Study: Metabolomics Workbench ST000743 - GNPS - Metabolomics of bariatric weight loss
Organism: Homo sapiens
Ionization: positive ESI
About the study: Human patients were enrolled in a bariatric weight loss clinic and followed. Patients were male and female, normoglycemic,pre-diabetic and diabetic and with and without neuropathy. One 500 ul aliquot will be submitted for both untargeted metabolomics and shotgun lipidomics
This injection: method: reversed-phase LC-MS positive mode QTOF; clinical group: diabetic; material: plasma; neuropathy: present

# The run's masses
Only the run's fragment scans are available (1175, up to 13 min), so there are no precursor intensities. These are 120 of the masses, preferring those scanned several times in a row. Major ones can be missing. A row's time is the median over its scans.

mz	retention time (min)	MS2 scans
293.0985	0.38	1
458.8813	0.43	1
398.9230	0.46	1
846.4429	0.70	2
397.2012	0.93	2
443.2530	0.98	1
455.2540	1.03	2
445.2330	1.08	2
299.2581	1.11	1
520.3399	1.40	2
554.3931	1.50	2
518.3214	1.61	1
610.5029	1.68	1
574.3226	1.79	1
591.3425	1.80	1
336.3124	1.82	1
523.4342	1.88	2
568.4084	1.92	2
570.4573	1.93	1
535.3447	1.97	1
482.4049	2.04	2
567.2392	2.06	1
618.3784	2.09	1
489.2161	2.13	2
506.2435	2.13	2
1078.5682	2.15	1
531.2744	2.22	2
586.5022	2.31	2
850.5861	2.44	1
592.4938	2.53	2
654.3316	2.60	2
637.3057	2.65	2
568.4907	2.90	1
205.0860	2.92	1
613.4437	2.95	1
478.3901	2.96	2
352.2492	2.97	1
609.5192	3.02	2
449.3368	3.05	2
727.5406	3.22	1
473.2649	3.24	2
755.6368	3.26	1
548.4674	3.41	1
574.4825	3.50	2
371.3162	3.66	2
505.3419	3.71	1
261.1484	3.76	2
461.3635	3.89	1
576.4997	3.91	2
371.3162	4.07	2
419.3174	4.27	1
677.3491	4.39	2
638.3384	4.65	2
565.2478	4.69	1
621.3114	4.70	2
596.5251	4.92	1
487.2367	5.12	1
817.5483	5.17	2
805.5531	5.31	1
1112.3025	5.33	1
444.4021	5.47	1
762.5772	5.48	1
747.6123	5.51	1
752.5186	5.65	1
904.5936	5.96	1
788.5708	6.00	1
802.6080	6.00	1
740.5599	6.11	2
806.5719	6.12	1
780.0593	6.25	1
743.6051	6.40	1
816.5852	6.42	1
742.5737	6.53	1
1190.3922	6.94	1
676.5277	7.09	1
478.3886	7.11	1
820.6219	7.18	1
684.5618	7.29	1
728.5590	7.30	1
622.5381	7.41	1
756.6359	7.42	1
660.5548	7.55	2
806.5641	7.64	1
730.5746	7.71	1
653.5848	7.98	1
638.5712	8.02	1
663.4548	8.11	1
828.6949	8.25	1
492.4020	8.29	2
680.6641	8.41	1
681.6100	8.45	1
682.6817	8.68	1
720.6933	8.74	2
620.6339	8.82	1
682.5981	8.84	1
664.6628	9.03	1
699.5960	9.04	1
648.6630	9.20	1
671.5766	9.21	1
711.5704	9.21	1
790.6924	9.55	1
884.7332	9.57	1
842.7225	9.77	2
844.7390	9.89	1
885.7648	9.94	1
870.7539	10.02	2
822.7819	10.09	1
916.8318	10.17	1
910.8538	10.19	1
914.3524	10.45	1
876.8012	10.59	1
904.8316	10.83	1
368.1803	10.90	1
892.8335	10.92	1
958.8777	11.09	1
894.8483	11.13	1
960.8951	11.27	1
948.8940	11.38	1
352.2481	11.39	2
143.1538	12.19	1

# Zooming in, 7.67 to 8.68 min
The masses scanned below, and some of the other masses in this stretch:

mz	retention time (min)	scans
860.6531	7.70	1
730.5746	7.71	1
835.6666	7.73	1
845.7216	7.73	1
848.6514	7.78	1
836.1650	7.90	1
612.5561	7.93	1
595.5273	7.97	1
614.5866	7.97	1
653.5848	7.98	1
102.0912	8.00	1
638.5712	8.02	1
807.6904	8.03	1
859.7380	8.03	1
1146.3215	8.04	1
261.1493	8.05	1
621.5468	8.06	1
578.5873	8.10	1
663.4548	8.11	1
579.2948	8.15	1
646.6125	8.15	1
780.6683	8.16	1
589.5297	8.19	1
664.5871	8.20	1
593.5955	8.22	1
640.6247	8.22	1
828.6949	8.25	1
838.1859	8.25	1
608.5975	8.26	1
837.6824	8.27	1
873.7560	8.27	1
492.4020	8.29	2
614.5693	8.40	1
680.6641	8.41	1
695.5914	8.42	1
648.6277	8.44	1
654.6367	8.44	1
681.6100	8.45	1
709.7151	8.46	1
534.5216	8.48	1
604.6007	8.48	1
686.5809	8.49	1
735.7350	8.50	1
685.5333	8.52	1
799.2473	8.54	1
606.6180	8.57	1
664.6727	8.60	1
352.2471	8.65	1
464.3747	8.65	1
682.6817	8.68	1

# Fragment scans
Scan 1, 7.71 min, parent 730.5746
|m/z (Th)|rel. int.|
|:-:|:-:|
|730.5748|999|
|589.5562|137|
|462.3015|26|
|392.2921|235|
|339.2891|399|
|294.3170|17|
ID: A weak lead: PE O-36:2, C41H80NO7P, [M+H]+.
Peak formulas, by exact mass: 730.5748: C41H81NO7P+ precursor; 589.5562: C39H73O3+; 339.2891: C21H39O3+

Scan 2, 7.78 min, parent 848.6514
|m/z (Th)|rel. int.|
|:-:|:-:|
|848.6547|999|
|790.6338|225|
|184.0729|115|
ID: Tentative composition C50H91NO7P+. A better scan would help confirm this.

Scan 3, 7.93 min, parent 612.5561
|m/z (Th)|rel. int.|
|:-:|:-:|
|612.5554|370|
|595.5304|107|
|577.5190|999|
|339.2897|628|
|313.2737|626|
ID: diacylglycerol; DG 16:0_18:1; C37H70O5; [M+NH4]+. Double-bond positions are not determined.
Peak formulas, by exact mass: 612.5554: C37H74NO5+ precursor; 595.5304: C37H71O5+ (NH3 lost); 577.5190: C37H69O4+ (H2O + NH3 lost); 339.2897: C21H39O3+; 313.2737: C19H37O3+

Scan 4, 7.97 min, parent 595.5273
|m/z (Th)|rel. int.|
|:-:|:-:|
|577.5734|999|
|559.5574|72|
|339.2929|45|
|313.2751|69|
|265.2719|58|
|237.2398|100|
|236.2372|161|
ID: Appears at about the same time as scan 3, and together they fit one molecule, C37H70O5, as [M+NH4]+ there and [M+H]+ here. The ion is then C37H71O5+.

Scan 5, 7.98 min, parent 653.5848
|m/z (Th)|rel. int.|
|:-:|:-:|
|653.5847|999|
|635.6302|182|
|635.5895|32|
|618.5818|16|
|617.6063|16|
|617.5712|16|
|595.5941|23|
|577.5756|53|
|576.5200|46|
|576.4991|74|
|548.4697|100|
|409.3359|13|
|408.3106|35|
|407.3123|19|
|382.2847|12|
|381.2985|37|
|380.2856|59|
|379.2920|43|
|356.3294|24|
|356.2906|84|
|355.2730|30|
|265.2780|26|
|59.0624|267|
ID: Tentative composition C39H77N2O5+. This ion alone may not settle the call.

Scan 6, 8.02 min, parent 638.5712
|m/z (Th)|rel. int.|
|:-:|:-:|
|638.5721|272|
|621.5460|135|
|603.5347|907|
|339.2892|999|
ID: diacylglycerol; DG 18:1_18:1; C39H72O5; [M+NH4]+. Chain lengths come from the fragments; sn-positions and double-bond positions are open.
Peak formulas, by exact mass: 638.5721: C39H76NO5+ precursor; 621.5460: C39H73O5+ (NH3 lost); 603.5347: C39H71O4+ (H2O + NH3 lost); 339.2892: C21H39O3+

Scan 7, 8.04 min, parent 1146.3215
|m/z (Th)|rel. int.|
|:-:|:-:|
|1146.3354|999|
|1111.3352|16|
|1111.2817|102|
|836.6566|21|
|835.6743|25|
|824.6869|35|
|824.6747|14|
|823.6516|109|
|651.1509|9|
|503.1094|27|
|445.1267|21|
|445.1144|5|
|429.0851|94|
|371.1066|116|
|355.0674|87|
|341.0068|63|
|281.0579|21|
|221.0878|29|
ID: Reads as siloxane background ion. A better scan would help confirm this.

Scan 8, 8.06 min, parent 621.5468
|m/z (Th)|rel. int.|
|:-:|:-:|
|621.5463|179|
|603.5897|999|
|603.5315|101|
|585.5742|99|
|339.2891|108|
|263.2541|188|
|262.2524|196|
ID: Appears at about the same time as scan 6, and together they fit one molecule, C39H72O5, as [M+NH4]+ there and [M+H]+ here. The ion is then C39H73O5+.

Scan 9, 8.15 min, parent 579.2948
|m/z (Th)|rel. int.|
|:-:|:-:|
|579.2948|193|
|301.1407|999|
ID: Tentative composition C32H44NaO8+. A better scan would help confirm this.
Peak formulas, by exact mass: 579.2948: C32H44NaO8+ precursor; 301.1407: C16H22NaO4+

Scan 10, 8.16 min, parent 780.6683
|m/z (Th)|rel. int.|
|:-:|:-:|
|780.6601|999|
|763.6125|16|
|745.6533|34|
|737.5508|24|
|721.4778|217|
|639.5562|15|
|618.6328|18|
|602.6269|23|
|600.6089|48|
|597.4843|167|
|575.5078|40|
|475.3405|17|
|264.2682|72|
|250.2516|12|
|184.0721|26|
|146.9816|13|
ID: Tentative composition C47H90NO7+.

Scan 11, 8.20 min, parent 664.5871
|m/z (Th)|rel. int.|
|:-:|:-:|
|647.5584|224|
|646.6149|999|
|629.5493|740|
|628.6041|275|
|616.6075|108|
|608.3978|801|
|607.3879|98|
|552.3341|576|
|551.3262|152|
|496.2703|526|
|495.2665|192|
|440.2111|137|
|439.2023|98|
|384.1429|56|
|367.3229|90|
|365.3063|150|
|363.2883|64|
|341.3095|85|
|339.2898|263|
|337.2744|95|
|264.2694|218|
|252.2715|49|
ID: The ion is C41H78NO5+. A better scan would help confirm this.

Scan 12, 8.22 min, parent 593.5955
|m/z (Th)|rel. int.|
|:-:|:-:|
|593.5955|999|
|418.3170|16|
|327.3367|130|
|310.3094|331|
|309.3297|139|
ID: [M+H]+ of C38H76N2O2; probably CCCCCCCCCCCCCCCCCC(=O)NCCNC(=O)CCCCCCCCCCCCCCCCC or a near isomer.
Peak formulas, by exact mass: 593.5955: C38H77N2O2+ precursor; 327.3367: C20H43N2O+; 310.3094: C20H40NO+

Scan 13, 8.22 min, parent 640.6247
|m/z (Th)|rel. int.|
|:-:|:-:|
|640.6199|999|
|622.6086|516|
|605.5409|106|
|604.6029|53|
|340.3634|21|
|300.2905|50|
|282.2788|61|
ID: A weak lead: Cer 40:0;O3, C40H81NO4, [M+H]+.
Peak formulas, by exact mass: 640.6199: C40H82NO4+ precursor; 622.6086: C40H80NO3+ (H2O lost); 604.6029: C40H78NO2+ (2 H2O lost); 300.2905: C18H38NO2+; 282.2788: C18H36NO+

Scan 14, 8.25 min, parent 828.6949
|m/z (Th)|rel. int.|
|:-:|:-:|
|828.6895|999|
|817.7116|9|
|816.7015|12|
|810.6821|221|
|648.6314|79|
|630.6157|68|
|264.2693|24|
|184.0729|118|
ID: Neutral losses: H2O to 810.6821, C6H12O6 to 648.6314.

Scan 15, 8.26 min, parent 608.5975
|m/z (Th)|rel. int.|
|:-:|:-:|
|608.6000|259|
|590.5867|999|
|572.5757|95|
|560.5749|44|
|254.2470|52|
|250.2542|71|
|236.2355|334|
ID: A weak lead: Cer 39:1;O2, C39H77NO3, [M+H]+.
Peak formulas, by exact mass: 608.6000: C39H78NO3+ precursor; 590.5867: C39H76NO2+ (H2O lost); 572.5757: C39H74NO+ (2 H2O lost); 560.5749: C38H74NO+ (CH4O2 lost); 254.2470: C16H32NO+; 236.2355: C16H30N+

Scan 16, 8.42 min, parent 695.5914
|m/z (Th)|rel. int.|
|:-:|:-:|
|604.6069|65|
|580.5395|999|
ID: Tentative composition C41H79N2O6+. This ion alone may not settle the call.

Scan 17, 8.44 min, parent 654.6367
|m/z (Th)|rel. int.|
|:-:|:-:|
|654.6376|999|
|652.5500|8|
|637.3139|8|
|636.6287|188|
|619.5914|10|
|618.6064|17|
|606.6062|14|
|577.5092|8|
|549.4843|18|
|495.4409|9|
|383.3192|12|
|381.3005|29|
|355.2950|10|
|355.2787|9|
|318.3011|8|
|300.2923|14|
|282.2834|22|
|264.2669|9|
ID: A weak lead: Cer 41:0;O3, C41H83NO4, [M+H]+.
Peak formulas, by exact mass: 654.6376: C41H84NO4+ precursor; 636.6287: C41H82NO3+ (H2O lost); 318.3011: C18H40NO3+; 264.2669: C18H34N+

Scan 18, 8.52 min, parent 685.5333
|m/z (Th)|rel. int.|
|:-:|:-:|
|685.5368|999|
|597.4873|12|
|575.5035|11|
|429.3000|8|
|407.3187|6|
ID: Tentative composition C41H74NaO6+.

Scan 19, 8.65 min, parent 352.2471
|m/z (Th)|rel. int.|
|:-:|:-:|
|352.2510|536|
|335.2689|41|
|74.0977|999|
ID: The ion is C20H34NO4+. A better scan would help confirm this.

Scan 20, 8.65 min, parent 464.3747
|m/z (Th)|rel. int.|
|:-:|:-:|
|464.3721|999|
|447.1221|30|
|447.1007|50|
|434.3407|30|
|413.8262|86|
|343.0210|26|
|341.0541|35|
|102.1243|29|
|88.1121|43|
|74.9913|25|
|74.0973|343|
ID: Tentative composition C28H50NO4+. A better scan would help confirm this.
Peak formulas, by exact mass: 464.3721: C28H50NO4+ precursor; 88.1121: C5H14N+; 74.0973: C4H12N+

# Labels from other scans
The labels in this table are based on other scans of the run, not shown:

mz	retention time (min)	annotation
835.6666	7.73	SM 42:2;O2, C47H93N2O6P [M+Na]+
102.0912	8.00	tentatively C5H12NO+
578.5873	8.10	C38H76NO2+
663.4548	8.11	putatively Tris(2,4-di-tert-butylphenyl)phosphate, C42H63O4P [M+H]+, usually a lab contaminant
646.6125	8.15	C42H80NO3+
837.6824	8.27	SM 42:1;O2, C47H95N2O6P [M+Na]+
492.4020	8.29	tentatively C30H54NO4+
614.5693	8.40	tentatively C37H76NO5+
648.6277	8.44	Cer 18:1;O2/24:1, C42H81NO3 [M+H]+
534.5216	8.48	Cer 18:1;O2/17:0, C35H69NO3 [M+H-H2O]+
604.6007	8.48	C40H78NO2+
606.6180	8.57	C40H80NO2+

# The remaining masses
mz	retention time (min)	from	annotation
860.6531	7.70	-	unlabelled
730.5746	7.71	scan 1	tentatively PE O-36:2, C41H80NO7P [M+H]+
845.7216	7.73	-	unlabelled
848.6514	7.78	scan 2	tentatively C50H91NO7P+
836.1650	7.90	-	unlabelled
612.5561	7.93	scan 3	DG 16:0_18:1, C37H70O5 [M+NH4]+
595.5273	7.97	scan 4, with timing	probably [M+H]+ of the molecule that gives 612.5561 (DG 16:0_18:1)
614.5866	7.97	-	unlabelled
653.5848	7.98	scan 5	tentatively C39H77N2O5+
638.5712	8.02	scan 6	DG 18:1_18:1, C39H72O5 [M+NH4]+
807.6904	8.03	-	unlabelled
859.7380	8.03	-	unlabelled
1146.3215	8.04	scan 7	probably a siloxane background ion
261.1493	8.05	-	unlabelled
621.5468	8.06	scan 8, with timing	probably [M+H]+ of the molecule that gives 638.5712 (DG 18:1_18:1)
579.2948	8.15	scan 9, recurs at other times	tentatively C32H44NaO8+ (perhaps background, or a peak's tail)
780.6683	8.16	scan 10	tentatively C47H90NO7+
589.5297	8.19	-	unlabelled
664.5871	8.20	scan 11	probably C41H78NO5+
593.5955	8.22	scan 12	likely CCCCCCCCCCCCCCCCCC(=O)NCCNC(=O)CCCCCCCCCCCCCCCCC or an isomer, C38H76N2O2 [M+H]+, usually a lab contaminant
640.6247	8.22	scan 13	tentatively Cer 40:0;O3, C40H81NO4 [M+H]+
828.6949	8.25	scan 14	unlabelled
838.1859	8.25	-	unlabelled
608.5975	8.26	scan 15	tentatively Cer 39:1;O2, C39H77NO3 [M+H]+
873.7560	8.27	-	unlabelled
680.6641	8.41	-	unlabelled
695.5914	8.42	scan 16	tentatively C41H79N2O6+
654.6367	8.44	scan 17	tentatively Cer 41:0;O3, C41H83NO4 [M+H]+
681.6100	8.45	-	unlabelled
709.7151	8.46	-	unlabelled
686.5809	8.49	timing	probably [M+K]+ of the molecule that gives 648.6277 (Cer 18:1;O2/24:1)
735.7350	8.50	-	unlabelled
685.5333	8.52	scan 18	tentatively C41H74NaO6+
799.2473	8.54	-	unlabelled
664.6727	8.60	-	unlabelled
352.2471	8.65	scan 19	probably C20H34NO4+
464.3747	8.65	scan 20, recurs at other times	tentatively C28H50NO4+ (perhaps background, or a peak's tail)
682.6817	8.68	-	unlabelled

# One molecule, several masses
- At 7.93 min, 2 masses probably come from one molecule, DG 16:0_18:1 (C37H70O5): 612.5561 [M+NH4]+ and 595.5273 [M+H]+.
- At 8.02 min, 2 masses probably come from one molecule, DG 18:1_18:1 (C39H72O5): 638.5712 [M+NH4]+ and 621.5468 [M+H]+.
- At 8.44 min, 2 masses probably come from one molecule, Cer 18:1;O2/24:1 (C42H81NO3): 648.6277 [M+H]+ and 686.5809 [M+K]+.